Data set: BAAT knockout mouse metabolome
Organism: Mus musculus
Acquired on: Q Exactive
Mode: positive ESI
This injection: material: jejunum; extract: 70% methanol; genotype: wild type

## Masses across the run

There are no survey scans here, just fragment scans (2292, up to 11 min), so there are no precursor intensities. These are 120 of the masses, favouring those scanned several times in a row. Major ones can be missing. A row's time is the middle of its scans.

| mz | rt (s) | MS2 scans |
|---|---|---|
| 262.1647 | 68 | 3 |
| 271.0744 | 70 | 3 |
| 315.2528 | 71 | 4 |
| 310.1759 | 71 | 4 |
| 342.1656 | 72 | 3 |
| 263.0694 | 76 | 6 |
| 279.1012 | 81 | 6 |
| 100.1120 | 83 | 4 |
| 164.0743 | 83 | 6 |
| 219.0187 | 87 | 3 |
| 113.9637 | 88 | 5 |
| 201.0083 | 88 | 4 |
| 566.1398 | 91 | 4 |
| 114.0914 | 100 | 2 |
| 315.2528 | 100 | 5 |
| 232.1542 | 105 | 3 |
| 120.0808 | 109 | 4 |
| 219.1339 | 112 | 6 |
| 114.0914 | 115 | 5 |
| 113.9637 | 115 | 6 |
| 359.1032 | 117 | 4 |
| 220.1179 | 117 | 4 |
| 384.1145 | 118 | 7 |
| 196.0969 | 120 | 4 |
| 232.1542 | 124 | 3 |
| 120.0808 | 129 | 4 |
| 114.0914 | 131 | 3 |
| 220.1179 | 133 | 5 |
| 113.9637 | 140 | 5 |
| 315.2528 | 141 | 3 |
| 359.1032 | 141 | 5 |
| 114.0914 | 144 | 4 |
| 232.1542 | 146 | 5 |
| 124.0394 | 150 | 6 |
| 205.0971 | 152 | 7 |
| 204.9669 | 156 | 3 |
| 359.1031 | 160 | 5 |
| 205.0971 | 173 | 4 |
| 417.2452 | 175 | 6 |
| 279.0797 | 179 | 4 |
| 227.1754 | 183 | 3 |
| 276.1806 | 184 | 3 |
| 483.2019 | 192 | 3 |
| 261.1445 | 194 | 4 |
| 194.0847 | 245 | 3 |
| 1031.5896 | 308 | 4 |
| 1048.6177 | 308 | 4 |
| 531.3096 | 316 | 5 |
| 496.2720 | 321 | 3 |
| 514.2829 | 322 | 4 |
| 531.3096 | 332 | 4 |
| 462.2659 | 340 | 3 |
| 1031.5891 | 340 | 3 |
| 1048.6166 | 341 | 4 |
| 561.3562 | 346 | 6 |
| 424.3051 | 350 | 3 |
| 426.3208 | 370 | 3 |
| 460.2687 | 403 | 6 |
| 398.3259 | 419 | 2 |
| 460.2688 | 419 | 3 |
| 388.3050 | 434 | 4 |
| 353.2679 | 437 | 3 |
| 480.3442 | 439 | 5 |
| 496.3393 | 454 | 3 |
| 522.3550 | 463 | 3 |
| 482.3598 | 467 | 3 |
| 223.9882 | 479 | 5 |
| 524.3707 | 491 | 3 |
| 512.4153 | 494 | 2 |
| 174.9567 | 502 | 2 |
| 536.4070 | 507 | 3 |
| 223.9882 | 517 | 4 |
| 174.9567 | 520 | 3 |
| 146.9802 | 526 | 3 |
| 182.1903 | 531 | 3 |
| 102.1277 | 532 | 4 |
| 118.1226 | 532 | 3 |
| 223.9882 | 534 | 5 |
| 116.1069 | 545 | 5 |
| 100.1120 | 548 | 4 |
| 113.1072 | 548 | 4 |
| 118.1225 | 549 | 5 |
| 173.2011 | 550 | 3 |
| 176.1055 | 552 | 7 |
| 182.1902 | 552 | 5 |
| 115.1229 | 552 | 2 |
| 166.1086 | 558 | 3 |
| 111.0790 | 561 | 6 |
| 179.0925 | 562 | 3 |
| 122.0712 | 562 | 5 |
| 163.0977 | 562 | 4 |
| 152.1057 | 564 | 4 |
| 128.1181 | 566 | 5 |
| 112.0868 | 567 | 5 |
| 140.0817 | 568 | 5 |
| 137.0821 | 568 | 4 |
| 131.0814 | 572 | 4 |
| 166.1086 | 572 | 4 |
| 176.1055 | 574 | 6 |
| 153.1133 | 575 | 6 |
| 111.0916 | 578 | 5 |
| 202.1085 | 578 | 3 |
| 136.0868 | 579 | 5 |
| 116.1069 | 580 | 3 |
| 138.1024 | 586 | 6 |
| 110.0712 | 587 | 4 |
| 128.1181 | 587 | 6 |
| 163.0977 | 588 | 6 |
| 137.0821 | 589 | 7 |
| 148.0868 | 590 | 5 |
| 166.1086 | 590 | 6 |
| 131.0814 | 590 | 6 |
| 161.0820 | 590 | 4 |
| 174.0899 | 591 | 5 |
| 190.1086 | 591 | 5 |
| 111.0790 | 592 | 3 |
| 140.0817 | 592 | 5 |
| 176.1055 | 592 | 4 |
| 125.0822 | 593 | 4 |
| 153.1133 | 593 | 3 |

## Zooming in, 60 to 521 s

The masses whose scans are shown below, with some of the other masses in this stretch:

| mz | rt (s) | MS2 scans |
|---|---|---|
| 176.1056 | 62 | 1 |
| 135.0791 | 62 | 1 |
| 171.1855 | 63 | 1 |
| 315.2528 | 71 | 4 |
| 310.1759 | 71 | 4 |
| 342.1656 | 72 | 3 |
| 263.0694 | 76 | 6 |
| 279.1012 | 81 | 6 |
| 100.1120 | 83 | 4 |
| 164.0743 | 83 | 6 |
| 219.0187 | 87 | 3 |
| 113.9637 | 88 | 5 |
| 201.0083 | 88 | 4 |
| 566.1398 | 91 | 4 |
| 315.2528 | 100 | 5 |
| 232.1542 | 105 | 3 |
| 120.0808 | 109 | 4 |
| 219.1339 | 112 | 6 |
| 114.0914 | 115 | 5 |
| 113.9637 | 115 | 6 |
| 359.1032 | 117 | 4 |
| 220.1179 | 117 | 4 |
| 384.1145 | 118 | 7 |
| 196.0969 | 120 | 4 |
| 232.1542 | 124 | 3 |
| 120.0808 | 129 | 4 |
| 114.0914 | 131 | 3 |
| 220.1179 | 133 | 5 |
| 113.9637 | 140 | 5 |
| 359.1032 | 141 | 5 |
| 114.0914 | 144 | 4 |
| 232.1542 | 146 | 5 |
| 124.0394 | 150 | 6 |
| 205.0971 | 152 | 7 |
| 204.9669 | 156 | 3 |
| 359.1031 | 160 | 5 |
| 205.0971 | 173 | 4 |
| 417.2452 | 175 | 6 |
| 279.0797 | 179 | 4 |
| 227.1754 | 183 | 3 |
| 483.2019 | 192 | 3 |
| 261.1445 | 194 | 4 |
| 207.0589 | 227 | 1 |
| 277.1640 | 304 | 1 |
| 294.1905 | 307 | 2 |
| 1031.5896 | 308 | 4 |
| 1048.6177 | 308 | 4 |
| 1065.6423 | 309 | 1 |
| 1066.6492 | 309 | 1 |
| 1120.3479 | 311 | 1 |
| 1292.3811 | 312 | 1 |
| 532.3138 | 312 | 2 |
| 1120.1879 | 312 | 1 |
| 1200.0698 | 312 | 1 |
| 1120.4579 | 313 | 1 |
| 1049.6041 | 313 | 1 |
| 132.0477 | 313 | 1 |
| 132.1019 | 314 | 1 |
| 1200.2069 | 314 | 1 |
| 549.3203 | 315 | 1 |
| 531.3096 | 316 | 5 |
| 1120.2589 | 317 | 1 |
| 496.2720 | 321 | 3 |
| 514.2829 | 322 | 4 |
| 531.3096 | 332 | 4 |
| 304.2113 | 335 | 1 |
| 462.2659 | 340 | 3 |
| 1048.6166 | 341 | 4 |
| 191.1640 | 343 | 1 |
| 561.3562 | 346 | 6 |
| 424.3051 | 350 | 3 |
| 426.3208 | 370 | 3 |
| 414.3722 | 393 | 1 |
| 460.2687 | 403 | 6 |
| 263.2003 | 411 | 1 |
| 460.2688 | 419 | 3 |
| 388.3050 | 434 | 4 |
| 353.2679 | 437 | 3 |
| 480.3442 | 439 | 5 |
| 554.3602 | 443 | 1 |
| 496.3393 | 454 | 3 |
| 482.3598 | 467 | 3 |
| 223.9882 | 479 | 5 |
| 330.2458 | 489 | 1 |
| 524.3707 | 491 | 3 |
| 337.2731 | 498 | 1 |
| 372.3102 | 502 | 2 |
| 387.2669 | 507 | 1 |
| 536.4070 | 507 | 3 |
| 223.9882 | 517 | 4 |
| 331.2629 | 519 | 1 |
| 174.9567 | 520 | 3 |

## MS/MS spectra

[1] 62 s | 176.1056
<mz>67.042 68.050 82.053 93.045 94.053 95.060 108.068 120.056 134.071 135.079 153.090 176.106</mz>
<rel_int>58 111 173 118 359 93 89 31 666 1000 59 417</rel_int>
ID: By mass alone: 134.071 C7H8N3+, 68.050 C4H6N+.

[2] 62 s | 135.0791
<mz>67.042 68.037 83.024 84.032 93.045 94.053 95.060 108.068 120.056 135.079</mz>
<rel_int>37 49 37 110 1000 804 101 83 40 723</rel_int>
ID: By mass alone: 95.060 C5H7N2+, 93.045 C5H5N2+.

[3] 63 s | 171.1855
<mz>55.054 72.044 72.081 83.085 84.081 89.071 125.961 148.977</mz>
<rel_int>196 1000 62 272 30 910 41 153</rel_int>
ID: Composition C10H23N2+; not identified further. This scan alone may not settle the call. Much of the strong signal is not assigned to this ion.

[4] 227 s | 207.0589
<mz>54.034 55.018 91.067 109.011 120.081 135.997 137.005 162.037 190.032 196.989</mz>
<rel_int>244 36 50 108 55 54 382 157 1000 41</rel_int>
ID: Composition C10H11N2OS+; not identified further. (p = 1.00).
Assigned peaks: 54.034 = C3H4N+; 109.011 = C6H5S+; 120.081 = C8H10N+; 137.005 = C7H5OS+; 162.037 = C9H8NS+; 190.032 = C10H8NOS+

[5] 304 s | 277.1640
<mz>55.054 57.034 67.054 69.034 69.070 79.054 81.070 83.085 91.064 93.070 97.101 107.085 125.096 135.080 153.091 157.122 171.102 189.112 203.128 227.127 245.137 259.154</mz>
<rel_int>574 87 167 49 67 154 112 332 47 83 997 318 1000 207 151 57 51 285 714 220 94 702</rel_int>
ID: Level 3: related to the [M+H]+ ion of Azelaic acid, O=C(O)CCCCCCCC(=O)O, with +C4H8O2 (+88.0524 Da). So [M+H]+ of C13H24O6. The scaffold is a hypothesis.
Assigned peaks: 55.054 = C4H7+; 57.034 = C3H5O+; 67.054 = C5H7+; 69.034 = C4H5O+; 69.070 = C5H9+; 79.054 = C6H7+; 81.070 = C6H9+; 83.085 = C6H11+; 93.070 = C7H9+; 97.101 = C7H13+; 107.085 = C8H11+; 125.096 = C8H13O+; 135.080 = C9H11O+; 157.122 = C9H17O2+; 171.102 = C9H15O3+; 189.112 = C9H17O4+; 259.154 = C13H23O5+

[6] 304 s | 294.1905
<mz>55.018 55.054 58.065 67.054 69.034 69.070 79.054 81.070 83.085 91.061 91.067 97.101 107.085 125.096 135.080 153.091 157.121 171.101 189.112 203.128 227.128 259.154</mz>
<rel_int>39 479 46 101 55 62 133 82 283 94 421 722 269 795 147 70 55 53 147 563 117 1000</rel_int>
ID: Appears at about the same time as scan 5, and the two masses fit one molecule, C13H24O6, as [M+H]+ there and [M+NH4]+ here. So this ion is probably C13H28NO6+.
Assigned peaks: 55.054 = C4H7+; 67.054 = C5H7+; 69.034 = C4H5O+; 69.070 = C5H9+; 79.054 = C6H7+; 81.070 = C6H9+; 83.085 = C6H11+; 97.101 = C7H13+; 107.085 = C8H11+; 125.096 = C8H13O+; 135.080 = C9H11O+; 153.091 = C9H13O2+; 157.121 = C9H17O2+; 189.112 = C9H17O4+; 203.128 = C10H19O4+; 227.128 = C12H19O4+; 259.154 = C13H23O5+
Chance of each structure for C13H24O6 [M+NH4]+: 9-O-(2,3-dihydroxypropyl) 1-O-methyl nonanedioate, COC(=O)CCCCCCCC(=O)OCC(O)CO (in silico) 0.09; COC(=O)CCCCCCCC(=O)OC(CO)CO (in silico) 0.03; none of these 0.88

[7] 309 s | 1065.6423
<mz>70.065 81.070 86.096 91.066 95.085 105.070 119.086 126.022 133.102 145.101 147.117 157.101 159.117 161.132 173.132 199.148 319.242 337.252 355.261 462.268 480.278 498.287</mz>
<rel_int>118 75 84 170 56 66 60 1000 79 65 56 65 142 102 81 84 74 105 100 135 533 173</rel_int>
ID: By mass alone: 173.132 C13H17+, 161.132 C12H17+, 159.117 C12H15+, 157.101 C12H13+, 147.117 C11H15+, 145.101 C11H13+, 133.102 C10H13+, 119.086 C9H11+, 105.070 C8H9+, 95.085 C7H11+, 86.096 C5H12N+, 81.070 C6H9+, 70.065 C4H8N+.

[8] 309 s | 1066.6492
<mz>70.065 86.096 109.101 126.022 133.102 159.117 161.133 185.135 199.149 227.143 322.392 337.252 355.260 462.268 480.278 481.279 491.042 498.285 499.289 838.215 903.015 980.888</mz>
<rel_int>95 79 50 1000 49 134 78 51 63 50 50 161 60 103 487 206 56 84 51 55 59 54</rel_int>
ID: By mass alone: 161.133 C12H17+, 159.117 C12H15+, 86.096 C5H12N+, 70.065 C4H8N+.

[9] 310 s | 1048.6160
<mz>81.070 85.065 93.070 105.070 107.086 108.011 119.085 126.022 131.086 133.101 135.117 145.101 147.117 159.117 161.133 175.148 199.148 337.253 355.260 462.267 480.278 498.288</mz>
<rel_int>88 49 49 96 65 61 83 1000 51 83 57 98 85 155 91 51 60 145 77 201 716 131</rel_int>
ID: [2M+NH4]+ of C26H45NO7S; probably Taurocholic acid, CC(CCC(=O)NCCS(=O)(=O)O)C1CCC2C3C(O)CC4CC(O)CCC4(C)C3CC(O)C12C or a near isomer. Another ion of the same compound would help confirm this. (p = 0.72).
Assigned peaks: 81.070 = C6H9+; 85.065 = C5H9O+; 93.070 = C7H9+; 105.070 = C8H9+; 107.086 = C8H11+; 108.011 = C2H6NO2S+; 119.085 = C9H11+; 126.022 = C2H8NO3S+; 131.086 = C10H11+; 133.101 = C10H13+; 135.117 = C10H15+; 145.101 = C11H13+; 147.117 = C11H15+; 159.117 = C12H15+; 161.133 = C12H17+; 175.148 = C13H19+; 199.148 = C15H19+; 462.267 = C26H40NO4S+; 480.278 = C26H42NO5S+; 498.288 = C26H44NO6S+

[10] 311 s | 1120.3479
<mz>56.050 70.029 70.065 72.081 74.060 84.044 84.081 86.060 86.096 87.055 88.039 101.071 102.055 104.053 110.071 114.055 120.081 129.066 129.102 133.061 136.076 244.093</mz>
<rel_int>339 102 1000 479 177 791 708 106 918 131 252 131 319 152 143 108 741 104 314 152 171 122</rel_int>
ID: By mass alone: 136.076 C8H10NO+, 129.102 C6H13N2O+, 129.066 C5H9N2O2+, 120.081 C8H10N+, 114.055 C5H8NO2+, 110.071 C5H8N3+, 102.055 C4H8NO2+, 101.071 C4H9N2O+, 88.039 C3H6NO2+, 87.055 C3H7N2O+, 86.096 C5H12N+, 86.060 C4H8NO+, 84.081 C5H10N+, 84.044 C4H6NO+, 74.060 C3H8NO+, 72.081 C4H10N+, 70.065 C4H8N+, 70.029 C3H4NO+, 56.050 C3H6N+. Often a marker: 136.076 (tyrosine immonium), 120.081 (phenylalanine immonium), 86.096 (leucine or isoleucine immonium); isomers are possible.

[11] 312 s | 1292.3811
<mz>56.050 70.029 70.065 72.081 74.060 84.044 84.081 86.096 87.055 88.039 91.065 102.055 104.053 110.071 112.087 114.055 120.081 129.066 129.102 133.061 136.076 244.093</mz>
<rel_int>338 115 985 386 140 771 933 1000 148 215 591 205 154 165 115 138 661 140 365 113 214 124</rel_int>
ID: By mass alone: 136.076 C8H10NO+, 129.102 C6H13N2O+, 129.066 C5H9N2O2+, 120.081 C8H10N+, 114.055 C5H8NO2+, 112.087 C5H10N3+, 110.071 C5H8N3+, 102.055 C4H8NO2+, 88.039 C3H6NO2+, 87.055 C3H7N2O+, 86.096 C5H12N+, 84.081 C5H10N+, 84.044 C4H6NO+, 74.060 C3H8NO+, 72.081 C4H10N+, 70.065 C4H8N+, 70.029 C3H4NO+, 56.050 C3H6N+. Often a marker: 136.076 (tyrosine immonium), 120.081 (phenylalanine immonium), 110.071 (histidine immonium); isomers are possible.

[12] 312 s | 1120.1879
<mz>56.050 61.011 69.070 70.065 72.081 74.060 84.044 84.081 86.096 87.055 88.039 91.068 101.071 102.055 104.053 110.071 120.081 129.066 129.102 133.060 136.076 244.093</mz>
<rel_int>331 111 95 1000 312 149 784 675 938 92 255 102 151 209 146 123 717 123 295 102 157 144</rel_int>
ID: By mass alone: 136.076 C8H10NO+, 129.102 C6H13N2O+, 129.066 C5H9N2O2+, 120.081 C8H10N+, 110.071 C5H8N3+, 102.055 C4H8NO2+, 101.071 C4H9N2O+, 88.039 C3H6NO2+, 87.055 C3H7N2O+, 86.096 C5H12N+, 84.081 C5H10N+, 84.044 C4H6NO+, 74.060 C3H8NO+, 72.081 C4H10N+, 70.065 C4H8N+, 69.070 C5H9+, 56.050 C3H6N+. Often a marker: 136.076 (tyrosine immonium), 120.081 (phenylalanine immonium), 86.096 (leucine or isoleucine immonium); isomers are possible.

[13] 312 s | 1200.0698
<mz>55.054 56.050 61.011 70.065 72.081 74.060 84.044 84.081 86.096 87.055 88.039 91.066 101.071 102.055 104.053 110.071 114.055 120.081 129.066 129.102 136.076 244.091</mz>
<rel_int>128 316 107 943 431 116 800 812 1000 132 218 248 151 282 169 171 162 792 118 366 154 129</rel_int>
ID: By mass alone: 136.076 C8H10NO+, 129.102 C6H13N2O+, 129.066 C5H9N2O2+, 120.081 C8H10N+, 114.055 C5H8NO2+, 110.071 C5H8N3+, 102.055 C4H8NO2+, 101.071 C4H9N2O+, 88.039 C3H6NO2+, 87.055 C3H7N2O+, 86.096 C5H12N+, 84.081 C5H10N+, 84.044 C4H6NO+, 74.060 C3H8NO+, 72.081 C4H10N+, 70.065 C4H8N+, 56.050 C3H6N+, 55.054 C4H7+. Often a marker: 136.076 (tyrosine immonium), 120.081 (phenylalanine immonium), 110.071 (histidine immonium); isomers are possible.

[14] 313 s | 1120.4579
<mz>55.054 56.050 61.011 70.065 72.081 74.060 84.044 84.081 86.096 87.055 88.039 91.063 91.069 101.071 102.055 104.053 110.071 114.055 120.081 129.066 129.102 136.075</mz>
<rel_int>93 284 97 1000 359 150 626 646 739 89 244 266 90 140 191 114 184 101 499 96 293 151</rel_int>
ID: By mass alone: 136.075 C8H10NO+, 129.102 C6H13N2O+, 129.066 C5H9N2O2+, 120.081 C8H10N+, 114.055 C5H8NO2+, 110.071 C5H8N3+, 102.055 C4H8NO2+, 101.071 C4H9N2O+, 88.039 C3H6NO2+, 87.055 C3H7N2O+, 86.096 C5H12N+, 84.081 C5H10N+, 84.044 C4H6NO+, 74.060 C3H8NO+, 72.081 C4H10N+, 70.065 C4H8N+, 56.050 C3H6N+, 55.054 C4H7+. Often a marker: 136.075 (tyrosine immonium), 120.081 (phenylalanine immonium), 110.071 (histidine immonium); isomers are possible.

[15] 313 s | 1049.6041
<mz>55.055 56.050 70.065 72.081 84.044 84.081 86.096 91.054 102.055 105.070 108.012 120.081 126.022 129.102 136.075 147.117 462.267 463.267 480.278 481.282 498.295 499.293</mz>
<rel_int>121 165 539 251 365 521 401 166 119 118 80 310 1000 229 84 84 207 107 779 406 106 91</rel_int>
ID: Best ion formula, uncertain: C52H93N2O15S2+. Another ion of the same compound would help confirm this. (p = 0.77).
Assigned peaks: 55.055 = C4H7+; 56.050 = C3H6N+; 70.065 = C4H8N+; 72.081 = C4H10N+; 84.044 = C4H6NO+; 84.081 = C5H10N+; 86.096 = C5H12N+; 91.054 = C7H7+; 102.055 = C4H8NO2+; 105.070 = C8H9+; 108.012 = C2H6NO2S+; 120.081 = C8H10N+; 126.022 = C2H8NO3S+; 129.102 = C6H13N2O+; 136.075 = C8H10NO+; 147.117 = C11H15+; 462.267 = C26H40NO4S+

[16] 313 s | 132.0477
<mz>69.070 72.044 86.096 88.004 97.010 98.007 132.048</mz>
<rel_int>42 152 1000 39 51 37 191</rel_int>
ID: Best ion formula, uncertain: C5H10NOS+. Possibly formed in the source. Much of the strong signal is not assigned to this ion.

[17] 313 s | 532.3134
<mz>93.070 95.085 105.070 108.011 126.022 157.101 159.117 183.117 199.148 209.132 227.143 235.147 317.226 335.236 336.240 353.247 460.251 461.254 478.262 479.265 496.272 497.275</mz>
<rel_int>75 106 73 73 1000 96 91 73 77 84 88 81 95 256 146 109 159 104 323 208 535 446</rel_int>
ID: C26H47N2O7S+; most likely C26H43NO7S as [M+NH4]+. No structure assigned. The selected precursor is its M+1 isotope peak. (p = 0.90)

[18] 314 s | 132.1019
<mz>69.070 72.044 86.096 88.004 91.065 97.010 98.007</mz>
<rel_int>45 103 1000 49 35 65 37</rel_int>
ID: [M+H]+ of C6H13NO2; a weak lead is Leucine, CC(C)CC(N)C(=O)O or something close to it. (p = 0.68).
Assigned peaks: 69.070 = C5H9+; 72.044 = C3H6NO+; 86.096 = C5H12N+

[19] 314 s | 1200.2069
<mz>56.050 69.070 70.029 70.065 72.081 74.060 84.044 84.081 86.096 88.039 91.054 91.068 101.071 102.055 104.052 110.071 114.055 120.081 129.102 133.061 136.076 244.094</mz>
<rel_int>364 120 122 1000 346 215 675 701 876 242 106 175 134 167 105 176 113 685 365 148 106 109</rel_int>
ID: By mass alone: 136.076 C8H10NO+, 129.102 C6H13N2O+, 120.081 C8H10N+, 114.055 C5H8NO2+, 110.071 C5H8N3+, 102.055 C4H8NO2+, 101.071 C4H9N2O+, 91.054 C7H7+, 88.039 C3H6NO2+, 86.096 C5H12N+, 84.081 C5H10N+, 84.044 C4H6NO+, 74.060 C3H8NO+, 72.081 C4H10N+, 70.065 C4H8N+, 70.029 C3H4NO+, 69.070 C5H9+, 56.050 C3H6N+. Often a marker: 120.081 (phenylalanine immonium), 110.071 (histidine immonium), 86.096 (leucine or isoleucine immonium); isomers are possible.

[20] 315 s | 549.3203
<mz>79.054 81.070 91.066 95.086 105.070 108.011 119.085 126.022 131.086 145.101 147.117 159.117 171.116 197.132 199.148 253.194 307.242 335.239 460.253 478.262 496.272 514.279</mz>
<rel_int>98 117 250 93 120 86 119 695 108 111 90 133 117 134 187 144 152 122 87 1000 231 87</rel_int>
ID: [M+NH4]+ of C26H45NO8S; a weak lead is CC(CC(O)C(=O)NCCS(=O)(=O)O)C1CCC2C3C(O)CC4CC(O)CCC4(C)C3CC(O)C12C or something close to it. (p = 0.51). Likely class: Steroids and steroid derivatives.
Assigned peaks: 79.054 = C6H7+; 81.070 = C6H9+; 95.086 = C7H11+; 105.070 = C8H9+; 108.011 = C2H6NO2S+; 119.085 = C9H11+; 126.022 = C2H8NO3S+; 131.086 = C10H11+; 145.101 = C11H13+; 147.117 = C11H15+; 159.117 = C12H15+; 171.116 = C13H15+; 197.132 = C15H17+; 199.148 = C15H19+; 335.239 = C21H35OS+; 478.262 = C26H40NO5S+; 496.272 = C26H42NO6S+
Chance of each structure for C26H45NO8S [M+NH4]+: CC(CC(O)C(=O)NCCS(=O)(=O)O)C1CCC2C3C(O)CC4CC(O)CCC4(C)C3CC(O)C12C 0.25; CC(CC(O)C(=O)NCCS(=O)(=O)O)C1CC(O)C2C3C(O)CC4CC(O)CCC4(C)C3CCC12C 0.07; none of these 0.68

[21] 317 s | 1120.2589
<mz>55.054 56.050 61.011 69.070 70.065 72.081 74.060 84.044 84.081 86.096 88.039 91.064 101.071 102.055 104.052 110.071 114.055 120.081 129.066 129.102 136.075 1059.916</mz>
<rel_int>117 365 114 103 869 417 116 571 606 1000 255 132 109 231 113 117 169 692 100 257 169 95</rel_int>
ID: By mass alone: 136.075 C8H10NO+, 129.102 C6H13N2O+, 129.066 C5H9N2O2+, 120.081 C8H10N+, 114.055 C5H8NO2+, 110.071 C5H8N3+, 102.055 C4H8NO2+, 101.071 C4H9N2O+, 88.039 C3H6NO2+, 86.096 C5H12N+, 84.081 C5H10N+, 84.044 C4H6NO+, 74.060 C3H8NO+, 72.081 C4H10N+, 70.065 C4H8N+, 69.070 C5H9+, 56.050 C3H6N+, 55.054 C4H7+. Often a marker: 136.075 (tyrosine immonium), 120.081 (phenylalanine immonium), 86.096 (leucine or isoleucine immonium); isomers are possible.

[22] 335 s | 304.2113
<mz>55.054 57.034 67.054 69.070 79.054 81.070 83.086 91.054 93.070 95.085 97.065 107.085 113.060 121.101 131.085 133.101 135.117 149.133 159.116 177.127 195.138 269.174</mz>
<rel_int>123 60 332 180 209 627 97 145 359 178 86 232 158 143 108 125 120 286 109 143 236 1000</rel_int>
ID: Composition C15H30NO5+; not identified further. (p = 1.00).
Assigned peaks: 55.054 = C4H7+; 57.034 = C3H5O+; 67.054 = C5H7+; 69.070 = C5H9+; 79.054 = C6H7+; 81.070 = C6H9+; 83.086 = C6H11+; 91.054 = C7H7+; 93.070 = C7H9+; 95.085 = C7H11+; 97.065 = C6H9O+; 107.085 = C8H11+; 113.060 = C6H9O2+; 121.101 = C9H13+; 131.085 = C10H11+; 133.101 = C10H13+; 135.117 = C10H15+; 149.133 = C11H17+; 159.116 = C12H15+; 177.127 = C12H17O+; 195.138 = C12H19O2+; 269.174 = C15H25O4+

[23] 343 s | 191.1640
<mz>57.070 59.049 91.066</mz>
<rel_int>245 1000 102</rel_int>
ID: C10H23O3+; most likely C10H22O3 as [M+H]+. No structure assigned. (p = 0.91).
Assigned peaks: 57.070 = C4H9+; 59.049 = C3H7O+
Chance of each structure for C10H22O3 [M+H]+: 3-(3-butoxypropoxy)propan-1-ol, CCCCOCCCOCCCO (in silico) 0.13; 1-(1-butoxypropan-2-yloxy)propan-2-ol, CCCCOCC(C)OCC(C)O 0.07; 1-(1-butoxypropoxy)propan-2-ol, CCCCOC(CC)OCC(C)O 0.06; none of these 0.74

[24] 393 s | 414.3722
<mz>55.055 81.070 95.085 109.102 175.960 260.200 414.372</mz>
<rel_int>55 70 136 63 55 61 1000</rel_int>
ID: Composition C28H48NO+; not identified further. (p = 0.98).
Assigned peaks: 55.055 = C4H7+; 81.070 = C6H9+; 95.085 = C7H11+; 109.102 = C8H13+; 260.200 = C17H26NO+; 414.372 = precursor
Chance of each structure for C28H47NO [M+H]+: CC(C)CCCC(C)C1CCC2C3C(C)C=C4N(C)C(=O)CCC4(C)C3CCC12C 0.22; CCC1C=C2NC(=O)CCC2(C)C2CCC3(C)C(C(C)CCCC(C)C)CCC3C12 0.20; CC(C)CCCC(C)C1CCC2C3C(C)CC4N(C)C(=O)C=CC4(C)C3CCC12C 0.09; C=C1CC(=NO)CC2CCC3C4CCC(C(C)CCCC(C)C)C4(C)CCC3C12C 0.08; none of these 0.41

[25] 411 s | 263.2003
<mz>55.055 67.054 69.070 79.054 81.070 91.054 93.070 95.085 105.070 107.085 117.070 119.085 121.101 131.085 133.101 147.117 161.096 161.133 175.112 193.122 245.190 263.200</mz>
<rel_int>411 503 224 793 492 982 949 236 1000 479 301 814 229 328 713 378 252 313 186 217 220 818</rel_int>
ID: Composition C17H27O2+; not identified further. (p = 1.00).
Assigned peaks: 55.055 = C4H7+; 67.054 = C5H7+; 69.070 = C5H9+; 79.054 = C6H7+; 81.070 = C6H9+; 91.054 = C7H7+; 93.070 = C7H9+; 95.085 = C7H11+; 105.070 = C8H9+; 107.085 = C8H11+; 117.070 = C9H9+; 119.085 = C9H11+; 121.101 = C9H13+; 131.085 = C10H11+; 133.101 = C10H13+; 147.117 = C11H15+; 161.096 = C11H13O+; 161.133 = C12H17+; 175.112 = C12H15O+; 193.122 = C12H17O2+; 245.190 = C17H25O+; 263.200 = precursor

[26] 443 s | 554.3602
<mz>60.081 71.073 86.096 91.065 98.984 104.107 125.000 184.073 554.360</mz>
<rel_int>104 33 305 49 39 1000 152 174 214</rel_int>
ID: Best ion formula, uncertain: C30H53NO6P+. (p = 0.79).
Assigned peaks: 60.081 = C3H10N+; 86.096 = C5H12N+; 104.107 = C5H14NO+; 125.000 = C2H6O4P+; 184.073 = C5H15NO4P+; 554.360 = precursor

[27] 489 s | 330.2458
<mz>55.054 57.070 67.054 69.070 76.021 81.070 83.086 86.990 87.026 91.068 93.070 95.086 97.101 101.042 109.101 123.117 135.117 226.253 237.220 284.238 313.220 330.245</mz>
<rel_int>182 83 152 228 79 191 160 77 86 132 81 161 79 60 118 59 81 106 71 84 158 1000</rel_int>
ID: C18H36NO2S+; most likely C18H35NO2S as [M+H]+. No structure assigned. (p = 0.93).
Assigned peaks: 55.054 = C4H7+; 57.070 = C4H9+; 67.054 = C5H7+; 69.070 = C5H9+; 76.021 = C2H6NS+; 81.070 = C6H9+; 83.086 = C6H11+; 86.990 = C3H3OS+; 87.026 = C4H7S+; 93.070 = C7H9+; 95.086 = C7H11+; 97.101 = C7H13+; 101.042 = C5H9S+; 109.101 = C8H13+; 123.117 = C9H15+; 135.117 = C10H15+; 226.253 = C15H32N+; 313.220 = C18H33O2S+; 330.245 = precursor
Chance of each structure for C18H35NO2S [M+H]+: CCCCCCCCCCCCCCC1NC(C(=O)O)CS1 (in silico) 0.21; none of these 0.79

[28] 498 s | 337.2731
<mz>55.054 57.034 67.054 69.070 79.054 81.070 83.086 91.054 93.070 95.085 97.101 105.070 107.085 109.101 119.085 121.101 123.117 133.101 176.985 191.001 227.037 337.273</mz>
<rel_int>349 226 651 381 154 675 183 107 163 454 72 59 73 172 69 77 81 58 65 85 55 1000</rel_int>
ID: Composition C21H37O3+; not identified further. Possibly formed in the source. (p = 1.00).
Assigned peaks: 55.054 = C4H7+; 57.034 = C3H5O+; 67.054 = C5H7+; 69.070 = C5H9+; 79.054 = C6H7+; 81.070 = C6H9+; 83.086 = C6H11+; 91.054 = C7H7+; 93.070 = C7H9+; 95.085 = C7H11+; 97.101 = C7H13+; 105.070 = C8H9+; 107.085 = C8H11+; 109.101 = C8H13+; 119.085 = C9H11+; 121.101 = C9H13+; 123.117 = C9H15+; 133.101 = C10H13+; 337.273 = precursor

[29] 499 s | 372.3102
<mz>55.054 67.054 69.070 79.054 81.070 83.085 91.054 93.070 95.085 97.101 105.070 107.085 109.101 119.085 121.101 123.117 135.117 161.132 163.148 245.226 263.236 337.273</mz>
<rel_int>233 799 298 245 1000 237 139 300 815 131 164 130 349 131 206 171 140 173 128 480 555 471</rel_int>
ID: Lipid MG 18:2 (C21H38O4, [M+NH4]+), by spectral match.
Assigned peaks: 79.054 = C6H7+; 81.070 = C6H9+; 83.085 = C6H11+; 91.054 = C7H7+; 93.070 = C7H9+; 95.085 = C7H11+; 97.101 = C7H13+; 105.070 = C8H9+; 107.085 = C8H11+; 109.101 = C8H13+; 119.085 = C9H11+; 121.101 = C9H13+; 123.117 = C9H15+; 135.117 = C10H15+; 161.132 = C12H17+; 163.148 = C12H19+; 245.226 = C18H29+; 263.236 = C18H31O+; 337.273 = C21H37O3+

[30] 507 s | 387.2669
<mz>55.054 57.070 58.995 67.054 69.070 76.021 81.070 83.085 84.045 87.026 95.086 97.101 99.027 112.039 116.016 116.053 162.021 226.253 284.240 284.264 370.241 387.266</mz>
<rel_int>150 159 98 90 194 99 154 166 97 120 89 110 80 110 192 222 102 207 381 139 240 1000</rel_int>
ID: Best ion formula, uncertain: C20H39N2O3S+. (p = 0.65).
Assigned peaks: 55.054 = C4H7+; 57.070 = C4H9+; 58.995 = C2H3S+; 67.054 = C5H7+; 69.070 = C5H9+; 76.021 = C2H6NS+; 81.070 = C6H9+; 83.085 = C6H11+; 84.045 = C4H6NO+; 87.026 = C4H7S+; 95.086 = C7H11+; 97.101 = C7H13+; 99.027 = C5H7S+; 112.039 = C5H6NO2+; 116.016 = C4H6NOS+; 116.053 = C5H10NS+; 162.021 = C5H8NO3S+; 226.253 = C15H32N+; 284.240 = C17H34NS+; 370.241 = C20H36NO3S+; 387.266 = precursor

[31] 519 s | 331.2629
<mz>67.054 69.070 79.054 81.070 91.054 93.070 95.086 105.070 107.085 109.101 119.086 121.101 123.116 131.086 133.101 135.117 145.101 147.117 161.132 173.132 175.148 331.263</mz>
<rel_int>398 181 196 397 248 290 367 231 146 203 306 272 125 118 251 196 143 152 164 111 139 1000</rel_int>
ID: Composition C22H35O2+; not identified further. (p = 1.00).
Assigned peaks: 67.054 = C5H7+; 69.070 = C5H9+; 79.054 = C6H7+; 81.070 = C6H9+; 91.054 = C7H7+; 93.070 = C7H9+; 95.086 = C7H11+; 105.070 = C8H9+; 107.085 = C8H11+; 109.101 = C8H13+; 119.086 = C9H11+; 121.101 = C9H13+; 123.116 = C9H15+; 131.086 = C10H11+; 133.101 = C10H13+; 135.117 = C10H15+; 145.101 = C11H13+; 147.117 = C11H15+; 161.132 = C12H17+; 173.132 = C13H17+; 175.148 = C13H19+; 331.263 = precursor

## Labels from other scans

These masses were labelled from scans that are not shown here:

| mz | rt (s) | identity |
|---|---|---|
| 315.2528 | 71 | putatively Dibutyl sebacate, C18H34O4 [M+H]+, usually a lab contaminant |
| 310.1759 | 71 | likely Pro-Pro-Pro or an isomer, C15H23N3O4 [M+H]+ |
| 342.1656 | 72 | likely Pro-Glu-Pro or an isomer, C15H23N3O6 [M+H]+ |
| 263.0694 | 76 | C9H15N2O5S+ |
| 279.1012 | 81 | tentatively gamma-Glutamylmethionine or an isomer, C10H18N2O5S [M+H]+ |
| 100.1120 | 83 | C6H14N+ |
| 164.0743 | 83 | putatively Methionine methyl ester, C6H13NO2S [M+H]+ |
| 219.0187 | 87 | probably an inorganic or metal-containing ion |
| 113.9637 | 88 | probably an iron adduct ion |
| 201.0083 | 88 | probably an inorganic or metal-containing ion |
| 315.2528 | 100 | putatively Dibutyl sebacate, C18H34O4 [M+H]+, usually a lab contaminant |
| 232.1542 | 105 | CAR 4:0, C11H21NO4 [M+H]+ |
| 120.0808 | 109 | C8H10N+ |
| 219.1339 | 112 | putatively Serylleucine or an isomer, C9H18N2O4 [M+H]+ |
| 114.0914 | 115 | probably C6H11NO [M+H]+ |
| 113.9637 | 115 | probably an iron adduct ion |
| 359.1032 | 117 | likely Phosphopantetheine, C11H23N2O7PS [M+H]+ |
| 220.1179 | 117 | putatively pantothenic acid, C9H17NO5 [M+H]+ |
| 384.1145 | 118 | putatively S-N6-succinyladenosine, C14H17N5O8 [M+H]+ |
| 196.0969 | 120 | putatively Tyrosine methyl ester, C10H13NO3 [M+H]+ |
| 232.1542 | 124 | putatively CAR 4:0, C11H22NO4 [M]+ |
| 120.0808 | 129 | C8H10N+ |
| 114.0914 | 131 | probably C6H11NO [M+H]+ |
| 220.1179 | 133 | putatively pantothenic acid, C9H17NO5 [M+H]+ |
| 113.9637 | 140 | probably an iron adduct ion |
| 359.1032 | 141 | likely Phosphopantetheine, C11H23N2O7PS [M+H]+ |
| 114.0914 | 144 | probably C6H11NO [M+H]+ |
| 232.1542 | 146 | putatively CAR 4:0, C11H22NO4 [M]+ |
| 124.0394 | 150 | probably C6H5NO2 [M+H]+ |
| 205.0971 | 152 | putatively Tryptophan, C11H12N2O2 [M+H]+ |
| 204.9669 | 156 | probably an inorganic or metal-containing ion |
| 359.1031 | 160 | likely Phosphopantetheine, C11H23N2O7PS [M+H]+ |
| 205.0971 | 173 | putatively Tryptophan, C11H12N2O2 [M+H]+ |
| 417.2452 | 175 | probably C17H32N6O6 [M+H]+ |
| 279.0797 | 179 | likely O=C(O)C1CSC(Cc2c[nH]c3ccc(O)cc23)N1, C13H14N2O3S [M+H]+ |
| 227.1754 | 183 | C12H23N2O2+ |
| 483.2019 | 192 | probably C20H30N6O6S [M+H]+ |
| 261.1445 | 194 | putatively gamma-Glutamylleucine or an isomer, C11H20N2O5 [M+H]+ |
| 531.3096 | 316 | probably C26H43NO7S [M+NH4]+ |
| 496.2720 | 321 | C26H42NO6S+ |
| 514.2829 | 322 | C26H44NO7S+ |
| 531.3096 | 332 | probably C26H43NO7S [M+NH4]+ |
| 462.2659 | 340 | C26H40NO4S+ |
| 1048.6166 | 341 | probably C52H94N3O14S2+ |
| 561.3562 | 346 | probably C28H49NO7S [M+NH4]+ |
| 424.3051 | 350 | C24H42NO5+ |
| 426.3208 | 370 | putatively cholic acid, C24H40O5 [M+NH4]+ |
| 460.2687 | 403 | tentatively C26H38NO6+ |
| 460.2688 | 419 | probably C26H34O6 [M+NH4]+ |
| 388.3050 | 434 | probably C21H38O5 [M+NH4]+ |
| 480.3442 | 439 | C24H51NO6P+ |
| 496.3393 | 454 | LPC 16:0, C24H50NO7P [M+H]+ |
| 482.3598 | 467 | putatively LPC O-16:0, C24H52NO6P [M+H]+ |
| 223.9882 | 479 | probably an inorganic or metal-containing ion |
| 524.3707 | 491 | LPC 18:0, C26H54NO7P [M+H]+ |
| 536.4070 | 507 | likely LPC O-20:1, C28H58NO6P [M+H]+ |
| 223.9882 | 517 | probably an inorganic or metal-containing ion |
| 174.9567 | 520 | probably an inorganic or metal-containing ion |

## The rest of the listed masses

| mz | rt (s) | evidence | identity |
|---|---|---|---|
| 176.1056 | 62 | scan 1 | unknown |
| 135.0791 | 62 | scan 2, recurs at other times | unknown (perhaps background, or a peak's tail) |
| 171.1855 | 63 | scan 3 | probably C10H23N2+ (the spectrum may be mixed) |
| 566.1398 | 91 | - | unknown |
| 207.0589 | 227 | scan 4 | C10H11N2OS+ |
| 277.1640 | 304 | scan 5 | probably C13H24O6 [M+H]+ |
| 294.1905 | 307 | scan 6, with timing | probably [M+NH4]+ of the molecule that gives 277.1640 (C13H24O6) |
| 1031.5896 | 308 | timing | probably [2M+H]+ of the molecule that gives 1048.6177 (likely Taurocholic acid or an isomer) |
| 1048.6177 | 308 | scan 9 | likely Taurocholic acid or an isomer, C26H45NO7S [2M+NH4]+ |
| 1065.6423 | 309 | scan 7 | unknown |
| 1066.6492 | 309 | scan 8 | unknown |
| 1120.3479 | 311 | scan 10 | unknown |
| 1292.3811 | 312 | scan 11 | unknown |
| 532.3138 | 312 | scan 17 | perhaps an isotope peak of C26H47N2O7S+ |
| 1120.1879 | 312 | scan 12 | unknown |
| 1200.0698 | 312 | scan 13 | unknown |
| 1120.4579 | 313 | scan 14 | unknown |
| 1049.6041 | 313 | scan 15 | tentatively C52H93N2O15S2+ |
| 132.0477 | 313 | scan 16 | tentatively C5H10NOS+ (the spectrum may be mixed) |
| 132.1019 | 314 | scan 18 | tentatively Leucine or an isomer, C6H13NO2 [M+H]+ |
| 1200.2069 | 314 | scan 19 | unknown |
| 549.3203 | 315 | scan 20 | tentatively CC(CC(O)C(=O)NCCS(=O)(=O)O)C1CCC2C3C(O)CC4CC(O)CCC4(C)C3CC(O)C12C or an isomer, C26H45NO8S [M+NH4]+ |
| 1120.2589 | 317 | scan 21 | unknown |
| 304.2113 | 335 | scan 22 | C15H30NO5+ |
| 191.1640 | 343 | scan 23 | probably C10H22O3 [M+H]+ |
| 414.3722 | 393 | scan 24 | C28H48NO+ |
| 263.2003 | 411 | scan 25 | C17H27O2+ |
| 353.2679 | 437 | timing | probably [M+H-H2O]+ of the molecule that gives 388.3050 (C21H38O5) |
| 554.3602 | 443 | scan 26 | tentatively C30H53NO6P+ |
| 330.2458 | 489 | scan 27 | probably C18H35NO2S [M+H]+ |
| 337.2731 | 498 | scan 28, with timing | probably [M+H-H2O]+ of the molecule that gives 372.3102 (putatively MG 18:2) |
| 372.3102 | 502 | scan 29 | putatively MG 18:2, C21H38O4 [M+NH4]+ |
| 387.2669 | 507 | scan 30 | tentatively C20H39N2O3S+ |
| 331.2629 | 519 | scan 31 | C22H35O2+ |

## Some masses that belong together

- At 304 s, 2 masses probably come from one molecule, C13H24O6: 277.1640 [M+H]+ and 294.1905 [M+NH4]+.
- At 308 s, 2 masses probably come from one molecule, likely Taurocholic acid or an isomer (C26H45NO7S): 1048.6177 [2M+NH4]+ and 1031.5896 [2M+H]+.
- At 434 s, 2 masses probably come from one molecule, C21H38O5: 388.3050 [M+NH4]+ and 353.2679 [M+H-H2O]+.
- At 502 s, 2 masses probably come from one molecule, putatively MG 18:2 (C21H38O4): 372.3102 [M+NH4]+ and 337.2731 [M+H-H2O]+.